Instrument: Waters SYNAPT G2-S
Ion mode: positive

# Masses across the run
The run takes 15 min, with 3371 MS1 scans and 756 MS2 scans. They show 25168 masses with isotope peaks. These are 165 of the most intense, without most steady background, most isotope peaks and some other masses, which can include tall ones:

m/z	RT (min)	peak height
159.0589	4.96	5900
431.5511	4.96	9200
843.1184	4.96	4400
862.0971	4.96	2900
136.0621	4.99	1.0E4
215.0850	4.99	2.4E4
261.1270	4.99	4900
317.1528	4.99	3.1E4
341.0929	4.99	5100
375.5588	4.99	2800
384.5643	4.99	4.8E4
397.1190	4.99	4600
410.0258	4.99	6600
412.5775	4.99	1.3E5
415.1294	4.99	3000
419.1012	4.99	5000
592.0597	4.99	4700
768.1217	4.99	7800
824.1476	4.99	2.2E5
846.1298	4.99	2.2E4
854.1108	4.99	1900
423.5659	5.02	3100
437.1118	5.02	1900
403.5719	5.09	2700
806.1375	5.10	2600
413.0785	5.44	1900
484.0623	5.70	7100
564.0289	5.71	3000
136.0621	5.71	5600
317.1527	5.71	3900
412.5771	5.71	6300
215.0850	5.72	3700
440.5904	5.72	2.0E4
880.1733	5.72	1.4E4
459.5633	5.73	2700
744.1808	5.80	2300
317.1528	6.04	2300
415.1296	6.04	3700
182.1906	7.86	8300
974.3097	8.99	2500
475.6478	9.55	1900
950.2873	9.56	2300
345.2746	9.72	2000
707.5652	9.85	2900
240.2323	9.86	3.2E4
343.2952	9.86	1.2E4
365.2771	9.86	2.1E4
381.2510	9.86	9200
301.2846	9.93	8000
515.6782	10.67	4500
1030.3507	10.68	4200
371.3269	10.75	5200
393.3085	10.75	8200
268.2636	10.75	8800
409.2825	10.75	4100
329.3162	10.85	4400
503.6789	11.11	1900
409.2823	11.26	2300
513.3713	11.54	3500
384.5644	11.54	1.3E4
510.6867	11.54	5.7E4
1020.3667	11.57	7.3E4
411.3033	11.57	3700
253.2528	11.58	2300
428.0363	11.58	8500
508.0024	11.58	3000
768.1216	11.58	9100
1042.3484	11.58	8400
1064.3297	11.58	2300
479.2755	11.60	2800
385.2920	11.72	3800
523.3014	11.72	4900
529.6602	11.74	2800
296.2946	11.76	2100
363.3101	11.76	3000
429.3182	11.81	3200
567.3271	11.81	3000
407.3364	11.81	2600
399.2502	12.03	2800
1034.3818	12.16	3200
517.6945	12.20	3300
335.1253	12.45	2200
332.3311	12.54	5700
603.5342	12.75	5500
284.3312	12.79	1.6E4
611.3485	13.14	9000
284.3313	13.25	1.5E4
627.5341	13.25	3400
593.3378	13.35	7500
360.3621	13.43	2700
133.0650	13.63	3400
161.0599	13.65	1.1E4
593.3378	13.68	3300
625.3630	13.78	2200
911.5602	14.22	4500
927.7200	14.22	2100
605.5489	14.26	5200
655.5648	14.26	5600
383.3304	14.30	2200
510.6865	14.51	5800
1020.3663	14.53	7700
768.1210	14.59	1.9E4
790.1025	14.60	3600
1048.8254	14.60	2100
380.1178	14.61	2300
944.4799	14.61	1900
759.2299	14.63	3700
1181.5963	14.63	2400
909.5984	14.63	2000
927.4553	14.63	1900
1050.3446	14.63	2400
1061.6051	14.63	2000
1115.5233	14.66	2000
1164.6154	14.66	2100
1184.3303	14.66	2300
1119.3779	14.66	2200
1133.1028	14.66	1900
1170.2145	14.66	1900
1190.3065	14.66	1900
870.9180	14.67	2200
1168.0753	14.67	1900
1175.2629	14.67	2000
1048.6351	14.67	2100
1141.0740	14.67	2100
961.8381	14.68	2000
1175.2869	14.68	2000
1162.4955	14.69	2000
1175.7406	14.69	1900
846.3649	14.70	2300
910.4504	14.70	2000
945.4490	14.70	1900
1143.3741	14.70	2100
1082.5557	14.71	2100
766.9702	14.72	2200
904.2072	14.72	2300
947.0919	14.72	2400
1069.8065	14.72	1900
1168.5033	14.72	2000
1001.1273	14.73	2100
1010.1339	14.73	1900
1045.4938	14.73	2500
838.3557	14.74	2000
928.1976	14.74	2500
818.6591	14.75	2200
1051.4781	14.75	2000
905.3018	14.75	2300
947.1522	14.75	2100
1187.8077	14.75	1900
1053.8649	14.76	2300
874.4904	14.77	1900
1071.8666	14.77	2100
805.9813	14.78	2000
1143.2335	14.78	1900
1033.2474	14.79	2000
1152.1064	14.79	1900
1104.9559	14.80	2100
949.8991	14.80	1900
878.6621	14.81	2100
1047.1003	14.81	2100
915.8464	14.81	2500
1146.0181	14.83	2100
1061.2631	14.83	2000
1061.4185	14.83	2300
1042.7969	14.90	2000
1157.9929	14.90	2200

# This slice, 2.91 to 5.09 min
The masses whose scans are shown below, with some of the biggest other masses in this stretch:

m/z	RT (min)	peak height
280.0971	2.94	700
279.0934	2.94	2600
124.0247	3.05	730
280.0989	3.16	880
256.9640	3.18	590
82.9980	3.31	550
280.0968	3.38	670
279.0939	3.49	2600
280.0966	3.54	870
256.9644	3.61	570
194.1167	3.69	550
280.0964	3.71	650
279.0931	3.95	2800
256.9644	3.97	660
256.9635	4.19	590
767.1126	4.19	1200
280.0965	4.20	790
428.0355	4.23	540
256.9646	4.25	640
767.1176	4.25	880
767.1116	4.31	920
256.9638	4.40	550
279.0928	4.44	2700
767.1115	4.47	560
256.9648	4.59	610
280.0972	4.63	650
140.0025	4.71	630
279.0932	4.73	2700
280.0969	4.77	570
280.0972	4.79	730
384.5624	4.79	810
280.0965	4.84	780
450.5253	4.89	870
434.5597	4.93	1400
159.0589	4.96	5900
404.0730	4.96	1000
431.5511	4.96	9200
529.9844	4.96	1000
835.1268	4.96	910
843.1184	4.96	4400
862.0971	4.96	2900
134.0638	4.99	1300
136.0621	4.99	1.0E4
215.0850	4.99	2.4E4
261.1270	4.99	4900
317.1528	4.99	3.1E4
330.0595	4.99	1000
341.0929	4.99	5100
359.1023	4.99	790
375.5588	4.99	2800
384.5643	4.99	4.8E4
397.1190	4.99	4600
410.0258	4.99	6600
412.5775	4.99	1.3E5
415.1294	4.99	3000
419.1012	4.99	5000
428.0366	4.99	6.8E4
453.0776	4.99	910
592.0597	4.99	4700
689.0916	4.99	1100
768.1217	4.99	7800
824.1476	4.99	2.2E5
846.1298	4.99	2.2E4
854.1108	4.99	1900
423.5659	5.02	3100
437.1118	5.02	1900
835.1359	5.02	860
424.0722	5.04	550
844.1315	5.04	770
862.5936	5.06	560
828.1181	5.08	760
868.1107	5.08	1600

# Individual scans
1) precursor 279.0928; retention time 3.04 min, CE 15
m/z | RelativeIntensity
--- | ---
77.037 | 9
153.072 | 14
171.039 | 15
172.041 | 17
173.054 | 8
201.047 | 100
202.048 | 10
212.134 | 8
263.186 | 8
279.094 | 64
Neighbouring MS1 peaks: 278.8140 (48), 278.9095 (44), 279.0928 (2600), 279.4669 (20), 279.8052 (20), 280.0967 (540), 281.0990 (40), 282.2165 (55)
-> C18H15OP, seen as [M+H]+; assigned to Triphenylphosphine oxide, O=P(c1ccccc1)(c1ccccc1)c1ccccc1. Class: Benzene and substituted derivatives. A better scan would help confirm this.
Possible structures for C18H15OP [M+H]+ (probability): Triphenylphosphine oxide, O=P(c1ccccc1)(c1ccccc1)c1ccccc1: 0.93; not listed: 0.07
Peaks: m/z 279.094 precursor; m/z 201.047 C12H10OP+ (C6H6 lost)

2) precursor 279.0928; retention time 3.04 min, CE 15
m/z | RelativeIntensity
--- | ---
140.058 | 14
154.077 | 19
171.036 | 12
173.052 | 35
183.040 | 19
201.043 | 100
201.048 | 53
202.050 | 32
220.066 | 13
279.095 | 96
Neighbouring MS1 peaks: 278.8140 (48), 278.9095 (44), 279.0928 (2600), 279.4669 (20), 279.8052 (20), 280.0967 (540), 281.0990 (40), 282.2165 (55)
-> Tentatively Triphenylphosphine oxide, O=P(c1ccccc1)(c1ccccc1)c1ccccc1 (C18H15OP, [M+H]+).

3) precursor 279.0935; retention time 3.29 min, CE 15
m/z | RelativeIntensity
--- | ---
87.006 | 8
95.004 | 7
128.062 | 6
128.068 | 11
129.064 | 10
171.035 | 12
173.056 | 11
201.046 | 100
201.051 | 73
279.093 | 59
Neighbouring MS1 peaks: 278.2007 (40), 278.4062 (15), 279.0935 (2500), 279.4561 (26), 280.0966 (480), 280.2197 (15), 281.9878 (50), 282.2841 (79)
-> Tentatively Triphenylphosphine oxide, O=P(c1ccccc1)(c1ccccc1)c1ccccc1 (C18H15OP, [M+H]+). Class: Benzene and substituted derivatives. A better scan would help confirm this.
Possible structures for C18H15OP [M+H]+ (probability): Triphenylphosphine oxide, O=P(c1ccccc1)(c1ccccc1)c1ccccc1: 0.67; not listed: 0.33
Peaks: m/z 279.093 precursor; m/z 201.046 C12H10OP+ (C6H6 lost)

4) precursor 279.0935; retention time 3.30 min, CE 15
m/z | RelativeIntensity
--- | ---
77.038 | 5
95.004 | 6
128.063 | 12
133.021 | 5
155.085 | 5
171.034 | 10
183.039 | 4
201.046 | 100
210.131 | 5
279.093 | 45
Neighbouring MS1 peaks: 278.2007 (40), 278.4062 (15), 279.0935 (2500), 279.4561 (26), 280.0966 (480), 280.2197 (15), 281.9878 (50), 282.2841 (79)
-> [M+H]+ of C18H15OP, probably Triphenylphosphine oxide, O=P(c1ccccc1)(c1ccccc1)c1ccccc1. Class: Benzene and substituted derivatives.
Possible structures for C18H15OP [M+H]+ (probability): Triphenylphosphine oxide, O=P(c1ccccc1)(c1ccccc1)c1ccccc1: 0.72; not listed: 0.28
Peaks: m/z 279.093 precursor; m/z 201.046 C12H10OP+ (C6H6 lost)

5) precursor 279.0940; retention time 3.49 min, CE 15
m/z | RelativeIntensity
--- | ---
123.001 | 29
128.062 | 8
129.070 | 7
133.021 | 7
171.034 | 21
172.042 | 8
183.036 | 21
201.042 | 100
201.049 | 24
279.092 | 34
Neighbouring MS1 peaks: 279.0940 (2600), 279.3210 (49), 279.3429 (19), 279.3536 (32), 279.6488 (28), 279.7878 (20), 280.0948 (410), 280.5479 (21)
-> Tentatively Triphenylphosphine oxide, O=P(c1ccccc1)(c1ccccc1)c1ccccc1 (C18H15OP, [M+H]+). Some main peaks are unassigned, so the spectrum may be mixed.

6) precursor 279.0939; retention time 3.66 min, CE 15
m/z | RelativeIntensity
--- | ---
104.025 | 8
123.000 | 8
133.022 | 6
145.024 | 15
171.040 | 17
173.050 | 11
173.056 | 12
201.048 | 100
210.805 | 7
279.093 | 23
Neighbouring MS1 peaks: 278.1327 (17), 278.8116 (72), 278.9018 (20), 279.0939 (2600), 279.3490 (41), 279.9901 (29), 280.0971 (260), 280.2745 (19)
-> [M+H]+ of C18H15OP, probably Triphenylphosphine oxide, O=P(c1ccccc1)(c1ccccc1)c1ccccc1. Some main peaks are unassigned, so the spectrum may be mixed.

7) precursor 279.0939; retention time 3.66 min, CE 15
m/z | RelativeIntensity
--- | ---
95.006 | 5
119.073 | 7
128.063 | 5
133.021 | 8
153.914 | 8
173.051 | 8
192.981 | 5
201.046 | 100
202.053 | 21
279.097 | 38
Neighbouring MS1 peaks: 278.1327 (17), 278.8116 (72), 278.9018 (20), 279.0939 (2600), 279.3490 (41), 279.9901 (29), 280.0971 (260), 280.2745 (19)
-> Tentatively Triphenylphosphine oxide, O=P(c1ccccc1)(c1ccccc1)c1ccccc1 (C18H15OP, [M+H]+). Class: Benzene and substituted derivatives.
Possible structures for C18H15OP [M+H]+ (probability): Triphenylphosphine oxide, O=P(c1ccccc1)(c1ccccc1)c1ccccc1: 0.69; not listed: 0.31
Peaks: m/z 201.046 C12H10OP+ (C6H6 lost)

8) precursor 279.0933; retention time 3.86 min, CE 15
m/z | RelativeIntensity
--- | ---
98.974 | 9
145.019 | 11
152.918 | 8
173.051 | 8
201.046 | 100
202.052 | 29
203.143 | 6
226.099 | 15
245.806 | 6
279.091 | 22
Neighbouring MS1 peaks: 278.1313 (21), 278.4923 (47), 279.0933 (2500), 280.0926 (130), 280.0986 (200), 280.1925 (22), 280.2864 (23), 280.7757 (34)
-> Tentatively Triphenylphosphine oxide, O=P(c1ccccc1)(c1ccccc1)c1ccccc1 (C18H15OP, [M+H]+). Class: Benzene and substituted derivatives. A better scan would help confirm this.
Possible structures for C18H15OP [M+H]+ (probability): Triphenylphosphine oxide, O=P(c1ccccc1)(c1ccccc1)c1ccccc1: 0.58; not listed: 0.42
Peaks: m/z 279.091 precursor; m/z 201.046 C12H10OP+ (C6H6 lost)

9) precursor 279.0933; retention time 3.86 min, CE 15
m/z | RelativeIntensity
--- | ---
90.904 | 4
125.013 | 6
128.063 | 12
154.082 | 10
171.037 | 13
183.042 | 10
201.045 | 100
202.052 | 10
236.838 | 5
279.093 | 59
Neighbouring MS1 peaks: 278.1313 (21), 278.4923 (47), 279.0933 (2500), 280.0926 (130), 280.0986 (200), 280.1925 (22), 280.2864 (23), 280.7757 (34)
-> Tentatively Triphenylphosphine oxide, O=P(c1ccccc1)(c1ccccc1)c1ccccc1 (C18H15OP, [M+H]+). Class: Benzene and substituted derivatives.
Possible structures for C18H15OP [M+H]+ (probability): Triphenylphosphine oxide, O=P(c1ccccc1)(c1ccccc1)c1ccccc1: 0.69; not listed: 0.31
Peaks: m/z 279.093 precursor; m/z 201.045 C12H10OP+ (C6H6 lost); m/z 125.013 C6H6OP+

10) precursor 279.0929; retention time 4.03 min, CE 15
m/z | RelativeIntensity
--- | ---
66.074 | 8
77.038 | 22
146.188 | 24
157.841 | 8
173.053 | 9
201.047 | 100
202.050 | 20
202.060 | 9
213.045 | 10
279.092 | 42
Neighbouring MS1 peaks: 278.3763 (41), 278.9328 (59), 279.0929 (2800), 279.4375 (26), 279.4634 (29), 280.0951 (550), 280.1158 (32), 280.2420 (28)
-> [M+H]+ of C18H15OP, probably Triphenylphosphine oxide, O=P(c1ccccc1)(c1ccccc1)c1ccccc1. Class: Benzene and substituted derivatives.
Possible structures for C18H15OP [M+H]+ (probability): Triphenylphosphine oxide, O=P(c1ccccc1)(c1ccccc1)c1ccccc1: 0.84; not listed: 0.16
Peaks: m/z 279.092 precursor; m/z 213.045 C13H10OP+ (C5H6 lost); m/z 201.047 C12H10OP+ (C6H6 lost)

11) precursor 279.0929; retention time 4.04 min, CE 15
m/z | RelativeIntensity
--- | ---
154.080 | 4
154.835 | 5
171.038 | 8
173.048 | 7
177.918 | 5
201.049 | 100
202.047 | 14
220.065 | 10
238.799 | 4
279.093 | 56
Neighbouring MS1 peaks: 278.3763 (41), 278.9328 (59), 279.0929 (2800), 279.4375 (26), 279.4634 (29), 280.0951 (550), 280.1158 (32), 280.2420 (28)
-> The ion is C18H16OP+. A better scan would help confirm this. Some main peaks are unassigned, so the spectrum may be mixed.

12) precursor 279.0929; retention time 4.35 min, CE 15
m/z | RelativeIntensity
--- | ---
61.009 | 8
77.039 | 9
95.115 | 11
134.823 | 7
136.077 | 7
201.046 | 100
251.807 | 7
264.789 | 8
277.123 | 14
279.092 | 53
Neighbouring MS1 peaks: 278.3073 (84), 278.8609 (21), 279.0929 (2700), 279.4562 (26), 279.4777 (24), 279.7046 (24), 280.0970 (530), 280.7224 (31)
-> [M+H]+ of C18H15OP, probably Triphenylphosphine oxide, O=P(c1ccccc1)(c1ccccc1)c1ccccc1. Class: Benzene and substituted derivatives.
Possible structures for C18H15OP [M+H]+ (probability): Triphenylphosphine oxide, O=P(c1ccccc1)(c1ccccc1)c1ccccc1: 0.84; not listed: 0.16
Peaks: m/z 279.092 precursor; m/z 201.046 C12H10OP+ (C6H6 lost)

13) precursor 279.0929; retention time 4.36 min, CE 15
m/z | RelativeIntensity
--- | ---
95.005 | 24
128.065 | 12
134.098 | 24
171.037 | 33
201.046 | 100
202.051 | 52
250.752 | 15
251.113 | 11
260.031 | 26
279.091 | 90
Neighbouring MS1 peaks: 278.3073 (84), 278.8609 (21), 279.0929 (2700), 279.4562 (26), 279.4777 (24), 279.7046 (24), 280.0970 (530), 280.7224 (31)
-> [M+H]+ of C18H15OP, probably Triphenylphosphine oxide, O=P(c1ccccc1)(c1ccccc1)c1ccccc1. Class: Benzene and substituted derivatives.
Possible structures for C18H15OP [M+H]+ (probability): Triphenylphosphine oxide, O=P(c1ccccc1)(c1ccccc1)c1ccccc1: 0.84; not listed: 0.16
Peaks: m/z 279.091 precursor; m/z 201.046 C12H10OP+ (C6H6 lost)

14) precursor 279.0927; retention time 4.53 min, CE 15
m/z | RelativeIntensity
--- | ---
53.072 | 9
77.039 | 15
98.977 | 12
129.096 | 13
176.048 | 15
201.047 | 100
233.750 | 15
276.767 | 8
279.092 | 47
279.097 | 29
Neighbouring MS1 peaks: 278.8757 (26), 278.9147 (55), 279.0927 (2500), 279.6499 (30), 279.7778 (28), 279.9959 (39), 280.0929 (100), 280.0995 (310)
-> [M+H]+ of C18H15OP, probably Triphenylphosphine oxide, O=P(c1ccccc1)(c1ccccc1)c1ccccc1. Class: Benzene and substituted derivatives.
Possible structures for C18H15OP [M+H]+ (probability): Triphenylphosphine oxide, O=P(c1ccccc1)(c1ccccc1)c1ccccc1: 0.84; not listed: 0.16
Peaks: m/z 279.092 precursor; m/z 201.047 C12H10OP+ (C6H6 lost)

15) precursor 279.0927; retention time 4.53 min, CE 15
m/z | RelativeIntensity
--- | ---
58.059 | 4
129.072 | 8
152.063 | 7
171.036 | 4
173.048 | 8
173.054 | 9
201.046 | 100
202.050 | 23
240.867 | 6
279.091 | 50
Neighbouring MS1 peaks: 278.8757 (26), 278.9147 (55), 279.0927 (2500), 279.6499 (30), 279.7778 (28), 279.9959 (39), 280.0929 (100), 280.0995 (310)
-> Tentatively Triphenylphosphine oxide, O=P(c1ccccc1)(c1ccccc1)c1ccccc1 (C18H15OP, [M+H]+). Class: Benzene and substituted derivatives. A better scan would help confirm this.
Possible structures for C18H15OP [M+H]+ (probability): Triphenylphosphine oxide, O=P(c1ccccc1)(c1ccccc1)c1ccccc1: 0.58; not listed: 0.42
Peaks: m/z 279.091 precursor; m/z 201.046 C12H10OP+ (C6H6 lost)

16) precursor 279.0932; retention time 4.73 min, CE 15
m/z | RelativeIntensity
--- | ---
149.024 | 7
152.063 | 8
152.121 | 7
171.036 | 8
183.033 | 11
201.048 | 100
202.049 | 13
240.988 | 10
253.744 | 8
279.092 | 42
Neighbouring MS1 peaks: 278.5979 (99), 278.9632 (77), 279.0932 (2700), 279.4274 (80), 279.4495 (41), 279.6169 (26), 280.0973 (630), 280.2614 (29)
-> Likely formula C18H15OP ([M+H]+, ion C18H16OP+). Class: Benzene and substituted derivatives. A better scan would help confirm this.
Possible structures for C18H15OP [M+H]+ (probability): Triphenylphosphine oxide, O=P(c1ccccc1)(c1ccccc1)c1ccccc1: 0.10; not listed: 0.90
Peaks: m/z 279.092 precursor; m/z 201.048 C12H10OP+ (C6H6 lost)

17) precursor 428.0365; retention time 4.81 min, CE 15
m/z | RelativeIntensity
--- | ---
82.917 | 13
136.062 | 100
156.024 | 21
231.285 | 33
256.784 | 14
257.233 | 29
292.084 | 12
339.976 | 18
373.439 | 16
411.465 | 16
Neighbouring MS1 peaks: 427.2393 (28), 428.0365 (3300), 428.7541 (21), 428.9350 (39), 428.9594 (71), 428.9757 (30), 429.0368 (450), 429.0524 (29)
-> The ion is C10H16N5O10P2+. A better scan would help confirm this.

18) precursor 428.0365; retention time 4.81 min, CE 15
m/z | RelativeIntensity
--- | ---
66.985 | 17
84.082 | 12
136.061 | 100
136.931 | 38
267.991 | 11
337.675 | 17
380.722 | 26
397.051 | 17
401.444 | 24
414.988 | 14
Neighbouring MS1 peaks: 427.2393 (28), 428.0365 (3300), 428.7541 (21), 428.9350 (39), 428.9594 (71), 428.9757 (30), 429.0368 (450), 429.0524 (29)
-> Tentatively Adenosine 3',5'-diphosphate, Nc1ncnc2c1ncn2C1OC(COP(=O)(O)O)C(OP(=O)(O)O)C1O or a related isomer (C10H15N5O10P2, [M+H]+).

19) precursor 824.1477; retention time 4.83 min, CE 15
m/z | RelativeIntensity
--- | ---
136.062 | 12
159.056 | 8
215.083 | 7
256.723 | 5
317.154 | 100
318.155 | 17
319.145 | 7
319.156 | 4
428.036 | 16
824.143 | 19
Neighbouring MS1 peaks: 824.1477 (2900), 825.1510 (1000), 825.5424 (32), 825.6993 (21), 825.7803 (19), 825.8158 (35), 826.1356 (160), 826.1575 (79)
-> [M+H]+ of C24H40N7O17P3S. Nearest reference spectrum Propionyl-CoA, CCC(=O)SCCNC(=O)CCNC(=O)C(O)C(C)(C)COP(=O)(O)OP(=O)(O)OCC1OC(n2cnc3c(N)ncnc32)C(O)C1OP(=O)(O)O; the fit is partial, so an isomer is as likely. Class: Lipids and lipid-like molecules / Fatty Acyls.

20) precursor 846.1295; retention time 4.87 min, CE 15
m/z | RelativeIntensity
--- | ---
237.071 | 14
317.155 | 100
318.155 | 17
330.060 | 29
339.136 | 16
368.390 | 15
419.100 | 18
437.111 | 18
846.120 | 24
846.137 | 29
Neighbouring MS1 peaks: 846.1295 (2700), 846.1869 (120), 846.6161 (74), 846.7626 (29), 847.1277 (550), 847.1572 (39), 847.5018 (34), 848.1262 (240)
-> Comes out with scan 19, and the two masses fit one molecule, C24H40N7O17P3S, as [M+H]+ there and [M+Na]+ here. Propionyl-CoA, CCC(=O)SCCNC(=O)CCNC(=O)C(O)C(C)(C)COP(=O)(O)OP(=O)(O)OCC1OC(n2cnc3c(N)ncnc32)C(O)C1OP(=O)(O)O or a close isomer (C24H40N7O17P3S, [M+Na]+). Class: Fatty Acyls.
Possible structures for C24H40N7O17P3S [M+Na]+ (probability): Propionyl-CoA, CCC(=O)SCCNC(=O)CCNC(=O)C(O)C(C)(C)COP(=O)(O)OP(=O)(O)OCC1OC(n2cnc3c(N)ncnc32)C(O)C1OP(=O)(O)O: 0.44; CC(=O)CSCCNC(=O)CCNC(=O)C(O)C(C)(C)COP(=O)(O)OP(=O)(O)OCC1OC(n2cnc3c(N)ncnc32)C(O)C1OP(=O)(O)O: 0.34; CSC(=O)CCCNC(=O)CCNC(=O)C(O)C(C)(C)COP(=O)(O)OP(=O)(O)OCC1OC(n2cnc3c(N)ncnc32)C(O)C1OP(=O)(O)O: 0.06; CC(C)(COP(=O)(O)OP(=O)(O)OCC1OC(n2cnc3c(N)ncnc32)C(O)C1OP(=O)(O)O)C(O)C(=O)NCCC(=O)NCCSCC=CO: 0.05; not listed: 0.11

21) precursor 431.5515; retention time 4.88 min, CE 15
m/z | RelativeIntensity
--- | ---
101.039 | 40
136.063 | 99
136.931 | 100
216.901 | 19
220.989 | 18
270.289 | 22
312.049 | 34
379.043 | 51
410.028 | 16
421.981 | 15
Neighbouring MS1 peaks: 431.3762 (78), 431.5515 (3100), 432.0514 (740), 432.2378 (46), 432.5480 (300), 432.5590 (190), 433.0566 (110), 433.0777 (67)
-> Reads as multiply charged ion. This ion alone may not settle the call.

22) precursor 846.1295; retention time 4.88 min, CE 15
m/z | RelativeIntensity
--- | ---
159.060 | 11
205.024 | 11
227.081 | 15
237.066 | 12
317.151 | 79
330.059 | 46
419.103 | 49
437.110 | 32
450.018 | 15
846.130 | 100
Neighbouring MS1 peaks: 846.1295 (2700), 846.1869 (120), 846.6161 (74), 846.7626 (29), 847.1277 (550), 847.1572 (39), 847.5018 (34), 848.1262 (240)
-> Comes out with scan 19, and the two masses fit one molecule, C24H40N7O17P3S, as [M+H]+ there and [M+Na]+ here. Propionyl-CoA, CCC(=O)SCCNC(=O)CCNC(=O)C(O)C(C)(C)COP(=O)(O)OP(=O)(O)OCC1OC(n2cnc3c(N)ncnc32)C(O)C1OP(=O)(O)O or a close isomer (C24H40N7O17P3S, [M+Na]+). Class: Fatty Acyls.
Possible structures for C24H40N7O17P3S [M+Na]+ (probability): Propionyl-CoA, CCC(=O)SCCNC(=O)CCNC(=O)C(O)C(C)(C)COP(=O)(O)OP(=O)(O)OCC1OC(n2cnc3c(N)ncnc32)C(O)C1OP(=O)(O)O: 0.28; CC(=O)CSCCNC(=O)CCNC(=O)C(O)C(C)(C)COP(=O)(O)OP(=O)(O)OCC1OC(n2cnc3c(N)ncnc32)C(O)C1OP(=O)(O)O: 0.18; CSC(=O)CCCNC(=O)CCNC(=O)C(O)C(C)(C)COP(=O)(O)OP(=O)(O)OCC1OC(n2cnc3c(N)ncnc32)C(O)C1OP(=O)(O)O: 0.04; not listed: 0.50

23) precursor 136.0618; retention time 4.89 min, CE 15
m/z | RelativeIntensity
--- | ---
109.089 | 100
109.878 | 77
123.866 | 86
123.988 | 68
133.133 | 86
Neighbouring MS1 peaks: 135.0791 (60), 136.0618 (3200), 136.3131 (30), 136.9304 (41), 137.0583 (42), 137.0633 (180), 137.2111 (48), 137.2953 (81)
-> Elutes with scan 18, which has this ion among its fragments, so it may be a piece broken off in the ion source. Without that clue: Ion formula probably C5H6N5+. Some main peaks are unassigned, so the spectrum may be mixed.

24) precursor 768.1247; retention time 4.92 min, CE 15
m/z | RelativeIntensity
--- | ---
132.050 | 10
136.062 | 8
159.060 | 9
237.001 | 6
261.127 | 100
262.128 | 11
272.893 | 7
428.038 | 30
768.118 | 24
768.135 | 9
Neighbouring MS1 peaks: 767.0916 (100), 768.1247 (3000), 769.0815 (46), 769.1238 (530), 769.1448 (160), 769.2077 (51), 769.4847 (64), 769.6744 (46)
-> Coenzyme a, CC(C)(COP(=O)(O)OP(=O)(O)OCC1OC(n2cnc3c(N)ncnc32)C(O)C1OP(=O)(O)O)C(O)C(=O)NCCC(=O)NCCS or a close isomer (C21H36N7O16P3S, [M+H]+). Class: Purine nucleotides.
Possible structures for C21H36N7O16P3S [M+H]+ (probability): Coenzyme a, CC(C)(COP(=O)(O)OP(=O)(O)OCC1OC(n2cnc3c(N)ncnc32)C(O)C1OP(=O)(O)O)C(O)C(=O)NCCC(=O)NCCS: 0.44; not listed: 0.56

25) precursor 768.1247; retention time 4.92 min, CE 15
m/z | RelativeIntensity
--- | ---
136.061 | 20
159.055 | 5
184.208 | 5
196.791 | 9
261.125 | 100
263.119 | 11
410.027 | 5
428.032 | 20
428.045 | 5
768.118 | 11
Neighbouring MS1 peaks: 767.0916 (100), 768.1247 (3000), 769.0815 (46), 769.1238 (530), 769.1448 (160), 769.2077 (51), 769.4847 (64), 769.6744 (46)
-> Coenzyme a, CC(C)(COP(=O)(O)OP(=O)(O)OCC1OC(n2cnc3c(N)ncnc32)C(O)C1OP(=O)(O)O)C(O)C(=O)NCCC(=O)NCCS or a close isomer (C21H36N7O16P3S, [M+H]+). Class: Purine nucleotides.
Possible structures for C21H36N7O16P3S [M+H]+ (probability): Coenzyme a, CC(C)(COP(=O)(O)OP(=O)(O)OCC1OC(n2cnc3c(N)ncnc32)C(O)C1OP(=O)(O)O)C(O)C(=O)NCCC(=O)NCCS: 0.45; not listed: 0.55

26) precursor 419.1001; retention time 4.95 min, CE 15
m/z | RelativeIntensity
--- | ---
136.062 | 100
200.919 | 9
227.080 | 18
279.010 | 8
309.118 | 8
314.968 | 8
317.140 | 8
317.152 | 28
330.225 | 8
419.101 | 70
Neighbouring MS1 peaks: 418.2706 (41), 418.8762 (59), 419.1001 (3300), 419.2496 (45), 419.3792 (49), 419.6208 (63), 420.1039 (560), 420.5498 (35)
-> Appears at about the same time as scan 20, whose fragments include this mass, so it may be a piece formed before the scan. Without that clue: No confident formula. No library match.

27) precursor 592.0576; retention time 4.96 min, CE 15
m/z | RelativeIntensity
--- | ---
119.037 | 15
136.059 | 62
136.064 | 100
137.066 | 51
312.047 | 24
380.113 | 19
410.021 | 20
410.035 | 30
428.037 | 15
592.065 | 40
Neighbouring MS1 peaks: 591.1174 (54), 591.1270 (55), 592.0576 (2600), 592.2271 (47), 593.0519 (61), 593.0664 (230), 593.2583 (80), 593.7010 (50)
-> Formula candidates: C16H24N3O17P2+ 0.42. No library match.

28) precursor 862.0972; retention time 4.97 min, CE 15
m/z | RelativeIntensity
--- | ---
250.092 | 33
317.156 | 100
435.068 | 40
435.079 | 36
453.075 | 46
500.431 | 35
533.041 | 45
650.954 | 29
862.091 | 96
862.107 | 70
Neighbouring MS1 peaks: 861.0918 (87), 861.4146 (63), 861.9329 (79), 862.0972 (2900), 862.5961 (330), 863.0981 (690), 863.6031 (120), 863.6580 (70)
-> Elutes with scan 20, and together they fit one molecule, C24H40N7O17P3S, as [M+Na]+ there and [M+K]+ here. Propionyl-CoA, CCC(=O)SCCNC(=O)CCNC(=O)C(O)C(C)(C)COP(=O)(O)OP(=O)(O)OCC1OC(n2cnc3c(N)ncnc32)C(O)C1OP(=O)(O)O or a close isomer (C24H40N7O17P3S, [M+K]+). Class: Fatty Acyls. This ion alone may not settle the call.

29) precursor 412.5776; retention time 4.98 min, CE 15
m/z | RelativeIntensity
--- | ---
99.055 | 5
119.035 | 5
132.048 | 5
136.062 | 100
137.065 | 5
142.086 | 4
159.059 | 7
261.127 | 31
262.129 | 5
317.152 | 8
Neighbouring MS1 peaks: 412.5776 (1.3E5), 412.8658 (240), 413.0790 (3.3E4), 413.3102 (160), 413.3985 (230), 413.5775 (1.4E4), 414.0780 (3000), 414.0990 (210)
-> Reads as multiply charged ion. This ion alone may not settle the call.

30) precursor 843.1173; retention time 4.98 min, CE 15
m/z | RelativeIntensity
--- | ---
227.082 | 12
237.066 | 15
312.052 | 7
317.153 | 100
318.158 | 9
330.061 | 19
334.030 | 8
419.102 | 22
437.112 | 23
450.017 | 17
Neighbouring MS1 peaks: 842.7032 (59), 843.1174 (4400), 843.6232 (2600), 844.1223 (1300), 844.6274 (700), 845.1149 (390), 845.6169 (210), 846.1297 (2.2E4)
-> Reads as multiply charged ion. This ion alone may not settle the call.

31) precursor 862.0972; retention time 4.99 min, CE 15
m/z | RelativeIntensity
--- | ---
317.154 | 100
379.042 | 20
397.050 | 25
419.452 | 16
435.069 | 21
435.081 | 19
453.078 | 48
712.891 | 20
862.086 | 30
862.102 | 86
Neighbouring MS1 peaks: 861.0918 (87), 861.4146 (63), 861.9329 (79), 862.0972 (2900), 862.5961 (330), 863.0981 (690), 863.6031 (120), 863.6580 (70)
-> Comes out with scan 20, and together they fit one molecule, C24H40N7O17P3S, as [M+Na]+ there and [M+K]+ here. That would make the ion C24H40KN7O17P3S+.

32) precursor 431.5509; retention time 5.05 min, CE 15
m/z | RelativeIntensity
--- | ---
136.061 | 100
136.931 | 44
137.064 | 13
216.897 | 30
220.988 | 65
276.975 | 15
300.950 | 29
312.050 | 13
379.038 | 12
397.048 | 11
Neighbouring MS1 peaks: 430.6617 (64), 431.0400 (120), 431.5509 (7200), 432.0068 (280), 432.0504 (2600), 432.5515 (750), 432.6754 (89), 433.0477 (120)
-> Reads as multiply charged ion. This ion alone may not settle the call.

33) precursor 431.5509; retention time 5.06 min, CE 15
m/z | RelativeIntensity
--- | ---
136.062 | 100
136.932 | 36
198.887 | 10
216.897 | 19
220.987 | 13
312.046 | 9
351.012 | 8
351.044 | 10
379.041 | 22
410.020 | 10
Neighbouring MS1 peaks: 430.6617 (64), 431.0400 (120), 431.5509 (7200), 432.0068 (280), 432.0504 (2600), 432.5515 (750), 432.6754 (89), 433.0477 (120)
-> Reads as multiply charged ion. This ion alone may not settle the call.

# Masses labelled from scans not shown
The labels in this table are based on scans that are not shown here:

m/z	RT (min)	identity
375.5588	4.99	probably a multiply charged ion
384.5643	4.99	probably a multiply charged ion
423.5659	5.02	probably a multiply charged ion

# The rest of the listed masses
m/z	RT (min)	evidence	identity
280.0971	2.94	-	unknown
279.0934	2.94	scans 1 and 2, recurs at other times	likely Triphenylphosphine oxide, C18H15OP [M+H]+, usually a lab contaminant (perhaps background, or a peak's tail)
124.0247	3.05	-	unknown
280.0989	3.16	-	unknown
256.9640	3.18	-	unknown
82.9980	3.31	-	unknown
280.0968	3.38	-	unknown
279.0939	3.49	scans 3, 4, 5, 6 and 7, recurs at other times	likely Triphenylphosphine oxide, C18H15OP [M+H]+, usually a lab contaminant (perhaps background, or a peak's tail)
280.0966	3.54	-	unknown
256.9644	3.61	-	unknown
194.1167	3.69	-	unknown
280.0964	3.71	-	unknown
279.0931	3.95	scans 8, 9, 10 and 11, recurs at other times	likely Triphenylphosphine oxide, C18H15OP [M+H]+, usually a lab contaminant (perhaps background, or a peak's tail)
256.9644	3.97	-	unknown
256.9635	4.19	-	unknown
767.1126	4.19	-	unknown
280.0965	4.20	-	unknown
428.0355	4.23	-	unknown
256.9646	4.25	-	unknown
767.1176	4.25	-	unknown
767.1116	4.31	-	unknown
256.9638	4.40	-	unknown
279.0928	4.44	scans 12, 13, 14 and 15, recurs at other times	likely Triphenylphosphine oxide, C18H15OP [M+H]+, usually a lab contaminant (perhaps background, or a peak's tail)
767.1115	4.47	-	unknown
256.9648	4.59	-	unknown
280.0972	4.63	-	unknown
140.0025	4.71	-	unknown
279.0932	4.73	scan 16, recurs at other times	probably C18H15OP [M+H]+ (perhaps background, or a peak's tail)
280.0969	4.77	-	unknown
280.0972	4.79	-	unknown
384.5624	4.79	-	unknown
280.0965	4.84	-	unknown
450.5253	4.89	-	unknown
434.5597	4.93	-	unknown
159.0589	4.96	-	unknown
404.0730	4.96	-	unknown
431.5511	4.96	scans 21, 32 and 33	probably a multiply charged ion
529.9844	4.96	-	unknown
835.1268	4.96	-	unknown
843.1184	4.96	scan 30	probably a multiply charged ion
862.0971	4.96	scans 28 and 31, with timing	probably [M+K]+ of the molecule that gives 846.1298 (Propionyl-CoA or an isomer)
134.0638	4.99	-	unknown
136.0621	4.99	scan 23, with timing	C5H6N5+, probably an in-source fragment of the molecule that gives 428.0366 (tentatively Adenosine 3',5'-diphosphate or an isomer)
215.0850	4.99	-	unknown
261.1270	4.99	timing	probably an in-source fragment of the molecule that gives 768.1217 (Coenzyme a or an isomer)
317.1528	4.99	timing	probably an in-source fragment of the molecule that gives 846.1298 (Propionyl-CoA or an isomer)
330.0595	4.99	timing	probably an in-source fragment of the molecule that gives 846.1298 (Propionyl-CoA or an isomer)
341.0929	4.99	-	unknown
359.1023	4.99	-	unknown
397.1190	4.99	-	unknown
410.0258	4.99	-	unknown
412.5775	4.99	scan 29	probably a multiply charged ion
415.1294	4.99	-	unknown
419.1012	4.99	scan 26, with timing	probably an in-source fragment of the molecule that gives 846.1298 (Propionyl-CoA or an isomer)
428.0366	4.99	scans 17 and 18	tentatively Adenosine 3',5'-diphosphate or an isomer, C10H15N5O10P2 [M+H]+
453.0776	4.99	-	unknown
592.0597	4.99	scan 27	unknown
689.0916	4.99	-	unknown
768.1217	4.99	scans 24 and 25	Coenzyme a or an isomer, C21H36N7O16P3S [M+H]+
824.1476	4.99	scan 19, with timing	probably [M+H]+ of the molecule that gives 846.1298 (Propionyl-CoA or an isomer)
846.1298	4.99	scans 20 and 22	Propionyl-CoA or an isomer, C24H40N7O17P3S [M+Na]+
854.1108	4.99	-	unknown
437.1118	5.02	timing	probably an in-source fragment of the molecule that gives 846.1298 (Propionyl-CoA or an isomer)
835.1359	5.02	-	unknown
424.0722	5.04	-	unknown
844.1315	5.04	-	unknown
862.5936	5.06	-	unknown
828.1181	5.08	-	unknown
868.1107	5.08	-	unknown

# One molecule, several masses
- At 4.99 min, 7 masses probably come from one molecule, Propionyl-CoA or an isomer (C24H40N7O17P3S): 846.1298 [M+Na]+, 824.1476 [M+H]+, 862.0971 [M+K]+, 317.1528 fragment, 330.0595 fragment, 419.1012 fragment and 437.1118 fragment.
- At 4.99 min, 2 masses probably come from one molecule, Coenzyme a or an isomer (C21H36N7O16P3S): 768.1217 [M+H]+ and 261.1270 fragment.
- At 4.99 min, 2 masses probably come from one molecule, tentatively Adenosine 3',5'-diphosphate or an isomer (C10H15N5O10P2): 428.0366 [M+H]+ and 136.0621 fragment.